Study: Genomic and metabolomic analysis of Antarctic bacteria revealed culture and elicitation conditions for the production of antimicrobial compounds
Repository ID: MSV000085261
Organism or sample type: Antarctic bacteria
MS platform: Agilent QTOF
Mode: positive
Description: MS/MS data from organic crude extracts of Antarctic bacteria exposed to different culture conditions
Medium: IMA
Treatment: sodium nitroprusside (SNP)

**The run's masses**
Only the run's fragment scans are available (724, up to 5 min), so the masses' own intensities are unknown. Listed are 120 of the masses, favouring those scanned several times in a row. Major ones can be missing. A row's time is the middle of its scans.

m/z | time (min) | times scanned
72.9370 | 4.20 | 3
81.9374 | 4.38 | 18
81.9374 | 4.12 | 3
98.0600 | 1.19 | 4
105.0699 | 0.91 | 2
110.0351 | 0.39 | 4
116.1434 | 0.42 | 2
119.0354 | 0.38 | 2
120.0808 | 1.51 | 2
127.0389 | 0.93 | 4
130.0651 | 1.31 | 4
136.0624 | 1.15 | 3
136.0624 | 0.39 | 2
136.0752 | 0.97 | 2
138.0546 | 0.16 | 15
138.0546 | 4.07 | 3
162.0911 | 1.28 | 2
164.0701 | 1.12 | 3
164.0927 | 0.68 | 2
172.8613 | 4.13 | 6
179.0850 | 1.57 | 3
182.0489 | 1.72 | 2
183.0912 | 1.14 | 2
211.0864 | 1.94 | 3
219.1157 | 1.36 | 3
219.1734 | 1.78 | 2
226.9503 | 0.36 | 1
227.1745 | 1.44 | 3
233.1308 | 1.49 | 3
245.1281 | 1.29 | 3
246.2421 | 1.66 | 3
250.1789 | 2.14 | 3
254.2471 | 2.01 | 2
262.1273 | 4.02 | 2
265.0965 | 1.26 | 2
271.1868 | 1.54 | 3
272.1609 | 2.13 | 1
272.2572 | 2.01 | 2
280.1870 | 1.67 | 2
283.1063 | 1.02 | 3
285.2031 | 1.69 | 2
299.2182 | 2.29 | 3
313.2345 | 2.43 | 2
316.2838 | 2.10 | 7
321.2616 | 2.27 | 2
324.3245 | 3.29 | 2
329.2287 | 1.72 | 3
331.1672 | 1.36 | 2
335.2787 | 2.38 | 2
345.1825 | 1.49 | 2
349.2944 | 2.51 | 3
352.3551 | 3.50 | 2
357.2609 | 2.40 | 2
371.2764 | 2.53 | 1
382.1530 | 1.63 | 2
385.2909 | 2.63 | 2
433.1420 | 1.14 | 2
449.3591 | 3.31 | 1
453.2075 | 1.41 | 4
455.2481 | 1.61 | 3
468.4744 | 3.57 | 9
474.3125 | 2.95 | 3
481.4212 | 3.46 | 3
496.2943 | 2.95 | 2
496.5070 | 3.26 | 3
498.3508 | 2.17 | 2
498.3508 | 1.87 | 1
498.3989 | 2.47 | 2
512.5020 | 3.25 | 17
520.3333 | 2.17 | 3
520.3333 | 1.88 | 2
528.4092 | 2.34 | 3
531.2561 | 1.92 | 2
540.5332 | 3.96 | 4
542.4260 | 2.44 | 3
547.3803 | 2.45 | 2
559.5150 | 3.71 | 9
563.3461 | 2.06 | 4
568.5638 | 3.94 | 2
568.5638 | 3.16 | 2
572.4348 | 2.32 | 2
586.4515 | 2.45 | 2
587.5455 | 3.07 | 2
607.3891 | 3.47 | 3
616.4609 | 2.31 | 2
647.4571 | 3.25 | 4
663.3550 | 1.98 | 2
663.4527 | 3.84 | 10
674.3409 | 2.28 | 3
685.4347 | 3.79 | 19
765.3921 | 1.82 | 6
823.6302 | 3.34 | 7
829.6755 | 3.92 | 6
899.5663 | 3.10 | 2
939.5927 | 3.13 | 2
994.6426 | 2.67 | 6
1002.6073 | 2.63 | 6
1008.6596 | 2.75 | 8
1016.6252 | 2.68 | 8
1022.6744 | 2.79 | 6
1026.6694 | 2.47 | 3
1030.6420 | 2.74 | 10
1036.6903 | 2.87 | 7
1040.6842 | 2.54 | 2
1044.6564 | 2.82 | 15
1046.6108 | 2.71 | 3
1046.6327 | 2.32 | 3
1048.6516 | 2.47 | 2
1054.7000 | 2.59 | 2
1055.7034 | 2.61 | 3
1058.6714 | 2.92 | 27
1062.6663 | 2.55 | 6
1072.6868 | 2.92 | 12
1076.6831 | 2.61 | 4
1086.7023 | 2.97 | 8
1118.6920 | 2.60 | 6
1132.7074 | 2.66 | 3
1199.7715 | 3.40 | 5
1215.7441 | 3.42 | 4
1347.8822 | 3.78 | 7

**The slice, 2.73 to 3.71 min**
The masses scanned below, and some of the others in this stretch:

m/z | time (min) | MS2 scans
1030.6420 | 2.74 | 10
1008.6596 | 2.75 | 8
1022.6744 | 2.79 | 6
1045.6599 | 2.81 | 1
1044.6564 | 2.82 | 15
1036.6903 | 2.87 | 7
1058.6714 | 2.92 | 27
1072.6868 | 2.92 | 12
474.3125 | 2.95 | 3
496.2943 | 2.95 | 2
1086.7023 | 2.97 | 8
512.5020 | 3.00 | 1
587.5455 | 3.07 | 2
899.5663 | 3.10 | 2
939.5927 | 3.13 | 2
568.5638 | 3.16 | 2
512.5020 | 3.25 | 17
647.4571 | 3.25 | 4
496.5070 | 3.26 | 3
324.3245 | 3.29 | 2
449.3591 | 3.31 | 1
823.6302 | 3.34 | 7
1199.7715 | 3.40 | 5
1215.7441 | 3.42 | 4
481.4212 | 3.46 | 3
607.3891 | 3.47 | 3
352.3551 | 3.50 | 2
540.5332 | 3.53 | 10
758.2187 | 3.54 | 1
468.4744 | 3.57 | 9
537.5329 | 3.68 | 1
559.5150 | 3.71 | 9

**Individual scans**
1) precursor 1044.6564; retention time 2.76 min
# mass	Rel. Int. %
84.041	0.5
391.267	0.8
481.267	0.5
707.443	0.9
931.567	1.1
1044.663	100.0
Likely Surfactin B, CC(C)CCCCCCCCC1CC(=O)NC(CCC(=O)O)C(=O)NC(CC(C)C)C(=O)NC(CC(C)C)C(=O)NC(C(C)C)C(=O)NC(CC(=O)O)C(=O)NC(CC(C)C)C(=O)NC(CC(C)C)C(=O)O1 or a close isomer (C52H91N7O13, [M+Na]+). (p = 0.82). Class: Peptidomimetics.
Peak formulas, by exact mass: 1044.663: C52H91N7NaO13+ (precursor); 84.041: C2H7NNaO+

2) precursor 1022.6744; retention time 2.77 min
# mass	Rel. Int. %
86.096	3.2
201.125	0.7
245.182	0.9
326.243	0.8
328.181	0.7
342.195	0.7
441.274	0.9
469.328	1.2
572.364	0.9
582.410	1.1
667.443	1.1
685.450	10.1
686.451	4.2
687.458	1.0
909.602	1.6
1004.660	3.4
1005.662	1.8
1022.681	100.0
Appears at about the same time as scan 1, and the two masses fit one molecule, C52H91N7O13, as [M+Na]+ there and [M+H]+ here. The ion is then C52H92N7O13+.
Ranked candidates for C52H91N7O13 [M+H]+: Surfactin B, CC(C)CCCCCCCCC1CC(=O)NC(CCC(=O)O)C(=O)NC(CC(C)C)C(=O)NC(CC(C)C)C(=O)NC(C(C)C)C(=O)NC(CC(=O)O)C(=O)NC(CC(C)C)C(=O)NC(CC(C)C)C(=O)O1, p=20%; Surfactin, CCCCCCCCCCCC1CC(=O)NC(CCC(=O)O)C(=O)NC(CC(C)C)C(=O)NC(CC(C)C)C(=O)NC(C(C)C)C(=O)NC(CC(=O)O)C(=O)NC(CC(C)C)C(=O)NC(CC(C)C)C(=O)O1, p=12%; CCC(C)C1NC(=O)C(CC(C)C)NC(=O)C(CC(=O)O)NC(=O)C(C(C)C)NC(=O)C(CC(C)C)NC(=O)C(CC(C)C)NC(=O)C(CCC(=O)O)NC(=O)CC(CCCCCCCCC(C)C)OC1=O, p=6%; CCC(C)CCCCCCCC1CC(=O)NC(CCC(=O)O)C(=O)NC(CC(C)C)C(=O)NC(CC(C)C)C(=O)NC(C(C)C)C(=O)NC(CC(=O)O)C(=O)NC(CC(C)C)C(=O)NC(CC(C)C)C(=O)O1, p=4%; not listed, p=58%
Peak formulas, by exact mass: 1022.681: C52H92N7O13+ (precursor); 1004.660: C52H90N7O12+ (loss of H2O); 326.243: C17H32N3O3+; 86.096: C5H12N+

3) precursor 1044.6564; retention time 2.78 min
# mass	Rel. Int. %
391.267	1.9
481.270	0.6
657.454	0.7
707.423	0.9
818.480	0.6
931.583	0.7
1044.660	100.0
[M+Na]+ of C52H91N7O13; a weak lead is Surfactin B, CC(C)CCCCCCCCC1CC(=O)NC(CCC(=O)O)C(=O)NC(CC(C)C)C(=O)NC(CC(C)C)C(=O)NC(C(C)C)C(=O)NC(CC(=O)O)C(=O)NC(CC(C)C)C(=O)NC(CC(C)C)C(=O)O1 or something close to it. (p = 0.57) Class: Peptidomimetics.

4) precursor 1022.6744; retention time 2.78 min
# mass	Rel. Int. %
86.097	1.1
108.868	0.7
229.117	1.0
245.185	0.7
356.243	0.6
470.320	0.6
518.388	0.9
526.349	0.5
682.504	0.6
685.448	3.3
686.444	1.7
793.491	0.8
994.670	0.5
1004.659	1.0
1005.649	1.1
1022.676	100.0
Comes out with scan 1, and together they fit one molecule, C52H91N7O13, as [M+Na]+ there and [M+H]+ here. From this scan alone: Surfactin, CCCCCCCCCCCC1CC(=O)NC(CCC(=O)O)C(=O)NC(CC(C)C)C(=O)NC(CC(C)C)C(=O)NC(C(C)C)C(=O)NC(CC(=O)O)C(=O)NC(CC(C)C)C(=O)NC(CC(C)C)C(=O)O1 or a close isomer (C52H91N7O13, [M+H]+). (p = 0.97).
Peak formulas, by exact mass: 1022.676: C52H92N7O13+ (precursor); 1005.649: C52H89N6O13+ (loss of NH3); 1004.659: C52H90N7O12+ (loss of H2O); 245.185: C12H25N2O3+; 86.097: C5H12N+

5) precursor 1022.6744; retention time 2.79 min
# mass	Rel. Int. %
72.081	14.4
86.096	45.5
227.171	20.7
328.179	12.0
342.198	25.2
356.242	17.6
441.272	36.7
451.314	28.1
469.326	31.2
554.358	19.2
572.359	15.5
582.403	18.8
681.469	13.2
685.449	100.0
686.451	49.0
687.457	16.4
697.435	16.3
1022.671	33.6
Comes out with scan 1, and the two masses fit one molecule, C52H91N7O13, as [M+Na]+ there and [M+H]+ here. Likely Surfactin B, CC(C)CCCCCCCCC1CC(=O)NC(CCC(=O)O)C(=O)NC(CC(C)C)C(=O)NC(CC(C)C)C(=O)NC(C(C)C)C(=O)NC(CC(=O)O)C(=O)NC(CC(C)C)C(=O)NC(CC(C)C)C(=O)O1 or a close isomer (C52H91N7O13, [M+H]+). (p = 0.90).
Ranked candidates for C52H91N7O13 [M+H]+: Surfactin B, CC(C)CCCCCCCCC1CC(=O)NC(CCC(=O)O)C(=O)NC(CC(C)C)C(=O)NC(CC(C)C)C(=O)NC(C(C)C)C(=O)NC(CC(=O)O)C(=O)NC(CC(C)C)C(=O)NC(CC(C)C)C(=O)O1, p=19%; CCC(C)C1NC(=O)C(CC(C)C)NC(=O)C(CC(=O)O)NC(=O)C(C(C)C)NC(=O)C(CC(C)C)NC(=O)C(CC(C)C)NC(=O)C(CCC(=O)O)NC(=O)CC(CCCCCCCCC(C)C)OC1=O, p=14%; Surfactin, CCCCCCCCCCCC1CC(=O)NC(CCC(=O)O)C(=O)NC(CC(C)C)C(=O)NC(CC(C)C)C(=O)NC(C(C)C)C(=O)NC(CC(=O)O)C(=O)NC(CC(C)C)C(=O)NC(CC(C)C)C(=O)O1, p=6%; COC(=O)CC1NC(=O)C(C(C)C)NC(=O)C(CC(C)C)NC(=O)C(CC(C)C)NC(=O)C(CCC(=O)O)NC(=O)CC(CCCCCCCCC(C)C)OC(=O)C(C(C)C)NC(=O)C(CC(C)C)NC1=O, p=4%; CCC(C)CCCCCCCC1CC(=O)NC(CCC(=O)O)C(=O)NC(CC(C)C)C(=O)NC(CC(C)C)C(=O)NC(C(C)C)C(=O)NC(CC(=O)O)C(=O)NC(CC(C)C)C(=O)NC(CC(C)C)C(=O)O1, p=3%; not listed, p=54%
Peak formulas, by exact mass: 1022.671: C52H92N7O13+ (precursor); 86.096: C5H12N+; 72.081: C4H10N+

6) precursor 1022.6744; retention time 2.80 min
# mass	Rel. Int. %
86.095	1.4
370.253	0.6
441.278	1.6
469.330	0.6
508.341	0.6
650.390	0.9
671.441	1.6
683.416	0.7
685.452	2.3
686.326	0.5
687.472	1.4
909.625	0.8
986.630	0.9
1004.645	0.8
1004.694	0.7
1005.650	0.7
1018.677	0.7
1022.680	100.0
Appears at about the same time as scan 1, and the two masses fit one molecule, C52H91N7O13, as [M+Na]+ there and [M+H]+ here. That would make the ion C52H92N7O13+.
Ranked candidates for C52H91N7O13 [M+H]+: Surfactin B, CC(C)CCCCCCCCC1CC(=O)NC(CCC(=O)O)C(=O)NC(CC(C)C)C(=O)NC(CC(C)C)C(=O)NC(C(C)C)C(=O)NC(CC(=O)O)C(=O)NC(CC(C)C)C(=O)NC(CC(C)C)C(=O)O1, p=10%; not listed, p=90%
Peak formulas, by exact mass: 1022.680: C52H92N7O13+ (precursor); 1005.650: C52H89N6O13+ (loss of NH3); 686.326: C30H48N5O13+; 86.095: C5H12N+

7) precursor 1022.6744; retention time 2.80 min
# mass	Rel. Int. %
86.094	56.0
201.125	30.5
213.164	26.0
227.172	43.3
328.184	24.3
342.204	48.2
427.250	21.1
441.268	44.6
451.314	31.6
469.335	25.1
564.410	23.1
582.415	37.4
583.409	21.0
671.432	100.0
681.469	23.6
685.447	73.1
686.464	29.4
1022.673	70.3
Appears at about the same time as scan 1, and together they fit one molecule, C52H91N7O13, as [M+Na]+ there and [M+H]+ here. Likely Surfactin B, CC(C)CCCCCCCCC1CC(=O)NC(CCC(=O)O)C(=O)NC(CC(C)C)C(=O)NC(CC(C)C)C(=O)NC(C(C)C)C(=O)NC(CC(=O)O)C(=O)NC(CC(C)C)C(=O)NC(CC(C)C)C(=O)O1 or a close isomer (C52H91N7O13, [M+H]+). (p = 0.82). Class: Peptidomimetics.
Ranked candidates for C52H91N7O13 [M+H]+: Surfactin B, CC(C)CCCCCCCCC1CC(=O)NC(CCC(=O)O)C(=O)NC(CC(C)C)C(=O)NC(CC(C)C)C(=O)NC(C(C)C)C(=O)NC(CC(=O)O)C(=O)NC(CC(C)C)C(=O)NC(CC(C)C)C(=O)O1, p=11%; Surfactin, CCCCCCCCCCCC1CC(=O)NC(CCC(=O)O)C(=O)NC(CC(C)C)C(=O)NC(CC(C)C)C(=O)NC(C(C)C)C(=O)NC(CC(=O)O)C(=O)NC(CC(C)C)C(=O)NC(CC(C)C)C(=O)O1, p=9%; CC(C)CCCCCCCCCC1CC(=O)NC(CCC(=O)O)C(=O)NC(C(C)C)C(=O)NC(CC(C)C)C(=O)NC(C(C)C)C(=O)NC(CC(=O)O)C(=O)NC(CC(C)C)C(=O)NC(CC(C)C)C(=O)O1 (in silico), p=4%; not listed, p=76%
Peak formulas, by exact mass: 1022.673: C52H92N7O13+ (precursor); 213.164: C16H21+

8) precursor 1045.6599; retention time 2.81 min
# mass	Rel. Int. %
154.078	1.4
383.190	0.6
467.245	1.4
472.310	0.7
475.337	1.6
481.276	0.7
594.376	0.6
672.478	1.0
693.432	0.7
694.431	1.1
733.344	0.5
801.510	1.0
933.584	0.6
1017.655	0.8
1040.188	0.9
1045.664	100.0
Likely Surfactin B, CC(C)CCCCCCCCC1CC(=O)NC(CCC(=O)O)C(=O)NC(CC(C)C)C(=O)NC(CC(C)C)C(=O)NC(C(C)C)C(=O)NC(CC(=O)O)C(=O)NC(CC(C)C)C(=O)NC(CC(C)C)C(=O)O1 or a close isomer (C52H91N7O13, [M+Na]+). What was isolated is the M+1 isotope of that ion. (p = 0.77)

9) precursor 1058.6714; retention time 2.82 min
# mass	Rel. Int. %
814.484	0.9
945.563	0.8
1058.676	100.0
[M+Na]+ of C53H93N7O13; a weak lead is Surfactin C, CC(C)CCCCCCCCCC1CC(O)=NC(CCC(=O)O)C(O)=NC(CC(C)C)C(O)=NC(CC(C)C)C(O)=NC(C(C)C)C(O)=NC(CC(=O)O)C(O)=NC(CC(C)C)C(O)=NC(CC(C)C)C(=O)O1 or something close to it. This scan alone may not settle the call. (p = 0.57)

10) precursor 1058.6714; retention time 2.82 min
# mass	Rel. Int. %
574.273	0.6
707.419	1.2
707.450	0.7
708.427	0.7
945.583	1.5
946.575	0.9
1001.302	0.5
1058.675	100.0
[M+Na]+ of C53H93N7O13; a weak lead is Surfactin C, CC(C)CCCCCCCCCC1CC(O)=NC(CCC(=O)O)C(O)=NC(CC(C)C)C(O)=NC(CC(C)C)C(O)=NC(C(C)C)C(O)=NC(CC(=O)O)C(O)=NC(CC(C)C)C(O)=NC(CC(C)C)C(=O)O1 or something close to it. (p = 0.61) Class: Peptidomimetics.

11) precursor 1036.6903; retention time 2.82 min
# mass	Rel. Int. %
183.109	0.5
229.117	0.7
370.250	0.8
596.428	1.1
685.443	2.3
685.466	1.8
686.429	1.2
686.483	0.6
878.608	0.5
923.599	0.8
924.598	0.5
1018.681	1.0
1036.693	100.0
Elutes with scan 9, and together they fit one molecule, C53H93N7O13, as [M+Na]+ there and [M+H]+ here. The ion is then C53H94N7O13+.
Ranked candidates for C53H93N7O13 [M+H]+: Surfactin C, CC(C)CCCCCCCCCC1CC(O)=NC(CCC(=O)O)C(O)=NC(CC(C)C)C(O)=NC(CC(C)C)C(O)=NC(C(C)C)C(O)=NC(CC(=O)O)C(O)=NC(CC(C)C)C(O)=NC(CC(C)C)C(=O)O1, p=16%; CC(C)CCCCCCCCCCC1OC(=O)C(CC(C)C)NC(=O)C(CC(C)C)NC(=O)C(CC(=O)O)NC(=O)C(C(C)C)NC(=O)C(CC(C)C)NC(=O)C(CC(C)C)NC(=O)C(CCC(=O)O)NC1=O, p=4%; not listed, p=80%
Peak formulas, by exact mass: 1036.693: C53H94N7O13+ (precursor); 1018.681: C53H92N7O12+ (loss of H2O); 183.109: C4H15N4O4+

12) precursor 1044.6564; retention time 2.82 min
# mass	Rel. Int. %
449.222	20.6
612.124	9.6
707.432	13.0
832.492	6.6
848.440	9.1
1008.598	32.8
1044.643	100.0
The ion is C52H91N7NaO13+. This scan alone may not settle the call. (p = 0.93).
Peak formulas, by exact mass: 1044.643: C52H91N7NaO13+ (precursor); 848.440: C38H63N7NaO13+ (loss of C14H28)

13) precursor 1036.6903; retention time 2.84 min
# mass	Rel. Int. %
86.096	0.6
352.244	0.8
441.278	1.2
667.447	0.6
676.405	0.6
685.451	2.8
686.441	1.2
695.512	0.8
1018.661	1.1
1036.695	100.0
Comes out with scan 9, and the two masses fit one molecule, C53H93N7O13, as [M+Na]+ there and [M+H]+ here. [M+H]+ of C53H93N7O13; a weak lead is Surfactin C, CC(C)CCCCCCCCCC1CC(O)=NC(CCC(=O)O)C(O)=NC(CC(C)C)C(O)=NC(CC(C)C)C(O)=NC(C(C)C)C(O)=NC(CC(=O)O)C(O)=NC(CC(C)C)C(O)=NC(CC(C)C)C(=O)O1 or something close to it. (p = 0.52).
Peak formulas, by exact mass: 1036.695: C53H94N7O13+ (precursor); 86.096: C5H12N+

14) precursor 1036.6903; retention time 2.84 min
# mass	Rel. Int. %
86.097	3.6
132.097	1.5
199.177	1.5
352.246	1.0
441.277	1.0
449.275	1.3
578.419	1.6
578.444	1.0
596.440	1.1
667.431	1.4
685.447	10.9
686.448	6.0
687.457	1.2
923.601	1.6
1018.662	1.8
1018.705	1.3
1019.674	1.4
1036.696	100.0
Appears at about the same time as scan 9, and the two masses fit one molecule, C53H93N7O13, as [M+Na]+ there and [M+H]+ here. The ion is then C53H94N7O13+.
Ranked candidates for C53H93N7O13 [M+H]+: CC(C)CCCCCCCCCCC1OC(=O)C(CC(C)C)NC(=O)C(CC(C)C)NC(=O)C(CC(=O)O)NC(=O)C(C(C)C)NC(=O)C(CC(C)C)NC(=O)C(CC(C)C)NC(=O)C(CCC(=O)O)NC1=O, p=6%; Surfactin C, CC(C)CCCCCCCCCC1CC(O)=NC(CCC(=O)O)C(O)=NC(CC(C)C)C(O)=NC(CC(C)C)C(O)=NC(C(C)C)C(O)=NC(CC(=O)O)C(O)=NC(CC(C)C)C(O)=NC(CC(C)C)C(=O)O1, p=4%; not listed, p=90%
Peak formulas, by exact mass: 1036.696: C53H94N7O13+ (precursor); 86.097: C5H12N+

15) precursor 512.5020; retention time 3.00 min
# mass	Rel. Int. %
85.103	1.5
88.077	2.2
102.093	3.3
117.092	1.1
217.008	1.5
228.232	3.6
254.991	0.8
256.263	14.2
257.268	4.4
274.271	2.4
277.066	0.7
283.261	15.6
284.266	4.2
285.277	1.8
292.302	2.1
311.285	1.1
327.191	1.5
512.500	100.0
The ion is C32H66NO3+. (p = 0.99).
Peak formulas, by exact mass: 512.500: C32H66NO3+ (precursor); 285.277: C18H37O2+; 283.261: C18H35O2+; 274.271: C16H36NO2+; 256.263: C16H34NO+; 228.232: C14H30NO+; 117.092: C6H13O2+

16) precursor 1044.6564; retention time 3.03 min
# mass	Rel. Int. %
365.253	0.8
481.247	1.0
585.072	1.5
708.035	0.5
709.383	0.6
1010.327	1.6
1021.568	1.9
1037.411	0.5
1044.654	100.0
Ion formula probably C52H91N7NaO13+. This scan alone may not settle the call.

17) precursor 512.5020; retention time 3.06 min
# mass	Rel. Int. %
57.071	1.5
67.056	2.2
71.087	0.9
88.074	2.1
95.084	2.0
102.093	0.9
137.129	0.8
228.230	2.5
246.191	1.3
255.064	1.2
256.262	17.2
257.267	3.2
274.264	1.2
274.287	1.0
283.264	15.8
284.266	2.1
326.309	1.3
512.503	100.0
The ion is C32H66NO3+. (p = 0.99).
Peak formulas, by exact mass: 512.503: C32H66NO3+ (precursor); 283.264: C18H35O2+; 256.262: C16H34NO+; 228.230: C14H30NO+; 95.084: C7H11+; 88.074: C4H10NO+; 57.071: C4H9+

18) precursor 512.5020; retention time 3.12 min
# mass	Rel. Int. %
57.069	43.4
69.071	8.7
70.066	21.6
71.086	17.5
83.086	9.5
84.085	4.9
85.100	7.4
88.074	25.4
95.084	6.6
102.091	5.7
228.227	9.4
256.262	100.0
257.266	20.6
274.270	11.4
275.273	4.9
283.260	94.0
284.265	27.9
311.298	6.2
The ion is C32H66NO3+. (p = 0.94).
Peak formulas, by exact mass: 283.260: C18H35O2+; 256.262: C16H34NO+; 102.091: C5H12NO+; 95.084: C7H11+; 88.074: C4H10NO+; 85.100: C6H13+; 83.086: C6H11+; 71.086: C5H11+; 70.066: C4H8N+; 69.071: C5H9+; 57.069: C4H9+

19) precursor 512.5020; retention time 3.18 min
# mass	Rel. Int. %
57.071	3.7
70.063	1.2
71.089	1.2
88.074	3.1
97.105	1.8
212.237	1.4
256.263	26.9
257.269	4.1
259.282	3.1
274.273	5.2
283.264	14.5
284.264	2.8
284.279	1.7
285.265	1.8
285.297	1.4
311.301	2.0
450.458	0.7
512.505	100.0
The ion is C32H66NO3+. (p = 0.99).
Peak formulas, by exact mass: 512.505: C32H66NO3+ (precursor); 283.264: C18H35O2+; 274.273: C16H36NO2+; 256.263: C16H34NO+; 212.237: C14H30N+; 88.074: C4H10NO+; 57.071: C4H9+

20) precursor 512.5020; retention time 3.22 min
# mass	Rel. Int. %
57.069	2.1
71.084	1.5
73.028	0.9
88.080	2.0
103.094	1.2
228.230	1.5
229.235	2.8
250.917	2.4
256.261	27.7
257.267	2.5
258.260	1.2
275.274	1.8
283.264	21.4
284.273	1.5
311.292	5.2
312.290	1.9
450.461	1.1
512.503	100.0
The ion is C32H66NO3+. (p = 0.99).
Peak formulas, by exact mass: 512.503: C32H66NO3+ (precursor); 450.461: C30H60NO+ (loss of C2H6O2); 312.290: C19H38NO2+; 311.292: C20H39O2+; 283.264: C18H35O2+; 275.274: C20H35+; 256.261: C16H34NO+; 228.230: C14H30NO+; 71.084: C5H11+; 57.069: C4H9+

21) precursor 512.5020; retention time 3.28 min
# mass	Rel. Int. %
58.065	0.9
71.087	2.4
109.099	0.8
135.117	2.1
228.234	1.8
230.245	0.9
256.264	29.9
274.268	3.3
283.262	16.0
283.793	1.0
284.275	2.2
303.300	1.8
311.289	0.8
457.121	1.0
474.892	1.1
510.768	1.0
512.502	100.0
The ion is C32H66NO3+. (p = 0.99).
Peak formulas, by exact mass: 512.502: C32H66NO3+ (precursor); 283.262: C18H35O2+; 256.264: C16H34NO+; 135.117: C10H15+; 71.087: C5H11+

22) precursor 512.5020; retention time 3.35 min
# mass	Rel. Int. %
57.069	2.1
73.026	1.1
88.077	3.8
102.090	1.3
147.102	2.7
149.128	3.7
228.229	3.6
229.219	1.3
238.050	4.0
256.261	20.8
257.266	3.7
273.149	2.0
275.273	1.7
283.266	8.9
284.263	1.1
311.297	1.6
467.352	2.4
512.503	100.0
The ion is C32H66NO3+. (p = 0.99).
Peak formulas, by exact mass: 512.503: C32H66NO3+ (precursor); 275.273: C20H35+; 256.261: C16H34NO+; 147.102: C7H15O3+; 102.090: C5H12NO+; 88.077: C4H10NO+; 57.069: C4H9+

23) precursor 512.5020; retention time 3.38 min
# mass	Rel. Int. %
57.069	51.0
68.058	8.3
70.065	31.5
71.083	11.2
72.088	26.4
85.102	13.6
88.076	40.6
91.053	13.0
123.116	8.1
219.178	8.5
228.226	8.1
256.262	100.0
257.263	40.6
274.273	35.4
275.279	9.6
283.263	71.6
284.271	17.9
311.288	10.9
The ion is C32H66NO3+. (p = 0.99).
Peak formulas, by exact mass: 283.263: C18H35O2+; 274.273: C16H36NO2+; 256.262: C16H34NO+; 123.116: C9H15+; 91.053: C7H7+; 85.102: C6H13+; 57.069: C4H9+

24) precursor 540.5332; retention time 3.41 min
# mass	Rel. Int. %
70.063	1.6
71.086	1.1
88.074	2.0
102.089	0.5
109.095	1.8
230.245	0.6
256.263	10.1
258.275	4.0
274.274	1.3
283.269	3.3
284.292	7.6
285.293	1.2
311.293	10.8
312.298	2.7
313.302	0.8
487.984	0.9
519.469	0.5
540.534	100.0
The ion is C34H70NO3+. (p = 0.99).
Peak formulas, by exact mass: 540.534: C34H70NO3+ (precursor); 311.293: C20H39O2+; 284.292: C18H38NO+; 274.274: C16H36NO2+; 256.263: C16H34NO+; 230.245: C14H32NO+; 71.086: C5H11+; 70.063: C4H8N+

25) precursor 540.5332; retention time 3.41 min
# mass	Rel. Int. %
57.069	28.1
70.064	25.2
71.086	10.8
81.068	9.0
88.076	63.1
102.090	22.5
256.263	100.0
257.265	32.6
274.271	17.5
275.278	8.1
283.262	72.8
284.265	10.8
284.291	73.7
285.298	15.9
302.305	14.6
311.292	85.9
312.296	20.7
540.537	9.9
The ion is C34H70NO3+. (p = 0.99).
Peak formulas, by exact mass: 540.537: C34H70NO3+ (precursor); 311.292: C20H39O2+; 302.305: C18H40NO2+; 284.291: C18H38NO+; 283.262: C18H35O2+; 274.271: C16H36NO2+; 256.263: C16H34NO+; 102.090: C5H12NO+; 88.076: C4H10NO+; 71.086: C5H11+; 70.064: C4H8N+; 57.069: C4H9+

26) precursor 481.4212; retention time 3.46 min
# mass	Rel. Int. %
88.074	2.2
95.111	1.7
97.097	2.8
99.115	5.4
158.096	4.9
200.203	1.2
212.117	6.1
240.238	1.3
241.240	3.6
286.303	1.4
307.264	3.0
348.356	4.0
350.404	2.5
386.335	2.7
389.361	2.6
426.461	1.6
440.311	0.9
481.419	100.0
Small ions: 99.115 C7H15+, 88.074 C4H10NO+.

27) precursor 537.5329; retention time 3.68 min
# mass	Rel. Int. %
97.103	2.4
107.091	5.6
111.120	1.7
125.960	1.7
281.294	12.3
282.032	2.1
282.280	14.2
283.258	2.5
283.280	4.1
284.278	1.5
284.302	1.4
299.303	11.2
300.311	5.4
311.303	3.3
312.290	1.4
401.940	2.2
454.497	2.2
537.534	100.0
C34H69N2O2+; most likely C34H68N2O2 as [M+H]+. No structure assigned. (p = 0.78).
Ranked candidates for C34H68N2O2 [M+H]+: N-[2-(hexadecanoylamino)ethyl]hexadecanamide, CCCCCCCCCCCCCCCC(=O)NCCNC(=O)CCCCCCCCCCCCCCC, p=35%; 2-hexyl-N-[2-(2-hexyldecanoylamino)ethyl]decanamide, CCCCCCCCC(CCCCCC)C(=O)NCCNC(=O)C(CCCCCC)CCCCCCCC, p=5%; not listed, p=60%
Peak formulas, by exact mass: 537.534: C34H69N2O2+ (precursor); 454.497: C30H64NO+ (loss of C4H5NO); 312.290: C19H38NO2+; 311.303: C19H39N2O+; 299.303: C18H39N2O+; 282.280: C18H36NO+; 281.294: C18H37N2+

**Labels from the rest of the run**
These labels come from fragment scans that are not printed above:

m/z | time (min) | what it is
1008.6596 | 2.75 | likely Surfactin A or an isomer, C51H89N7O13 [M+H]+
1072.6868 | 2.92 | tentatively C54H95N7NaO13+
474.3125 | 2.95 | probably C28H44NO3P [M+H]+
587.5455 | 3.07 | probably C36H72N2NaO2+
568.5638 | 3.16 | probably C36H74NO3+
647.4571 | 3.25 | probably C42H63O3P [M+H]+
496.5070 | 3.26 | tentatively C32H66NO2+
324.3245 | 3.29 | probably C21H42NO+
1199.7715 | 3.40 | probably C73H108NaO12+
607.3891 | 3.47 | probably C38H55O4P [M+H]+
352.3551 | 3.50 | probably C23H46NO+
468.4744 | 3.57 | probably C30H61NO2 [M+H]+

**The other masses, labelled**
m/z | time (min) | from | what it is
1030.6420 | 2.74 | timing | probably [M+Na]+ of the molecule that gives 1008.6596 (likely Surfactin A or an isomer)
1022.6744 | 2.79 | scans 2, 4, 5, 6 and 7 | Surfactin or an isomer, C52H91N7O13 [M+H]+
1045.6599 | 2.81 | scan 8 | perhaps an isotope peak of C52H91N7NaO13+
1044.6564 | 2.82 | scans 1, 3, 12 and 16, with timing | likely Surfactin B or an isomer, C52H91N7O13 [M+Na]+, though it may just be [M+Na]+ of the molecule that gives 1022.6744 (Surfactin or an isomer)
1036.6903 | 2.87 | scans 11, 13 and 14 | tentatively Surfactin C or an isomer, C53H93N7O13 [M+H]+
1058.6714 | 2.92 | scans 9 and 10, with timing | probably [M+Na]+ of the molecule that gives 1036.6903 (tentatively Surfactin C or an isomer)
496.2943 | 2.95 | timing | probably [M+Na]+ of the molecule that gives 474.3125 (C28H44NO3P)
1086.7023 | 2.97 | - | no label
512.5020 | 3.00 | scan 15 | C32H66NO3+
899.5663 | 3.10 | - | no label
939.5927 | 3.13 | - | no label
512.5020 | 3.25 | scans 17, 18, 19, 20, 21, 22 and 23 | C32H66NO3+
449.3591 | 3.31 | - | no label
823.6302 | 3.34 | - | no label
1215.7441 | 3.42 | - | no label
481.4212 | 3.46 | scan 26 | no label
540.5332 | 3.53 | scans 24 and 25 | C34H70NO3+
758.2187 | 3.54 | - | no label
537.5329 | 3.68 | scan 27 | probably C34H68N2O2 [M+H]+
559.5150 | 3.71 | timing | probably [M+Na]+ of the molecule that gives 537.5329 (C34H68N2O2)

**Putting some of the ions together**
- At 2.75 min, 2 masses probably come from one molecule, likely Surfactin A or an isomer (C51H89N7O13): 1008.6596 [M+H]+ and 1030.6420 [M+Na]+.
- At 2.87 min, 2 masses probably come from one molecule, tentatively Surfactin C or an isomer (C53H93N7O13): 1036.6903 [M+H]+ and 1058.6714 [M+Na]+.
- At 2.95 min, 2 masses probably come from one molecule, C28H44NO3P: 474.3125 [M+H]+ and 496.2943 [M+Na]+.
- At 3.68 min, 2 masses probably come from one molecule, C34H68N2O2: 537.5329 [M+H]+ and 559.5150 [M+Na]+.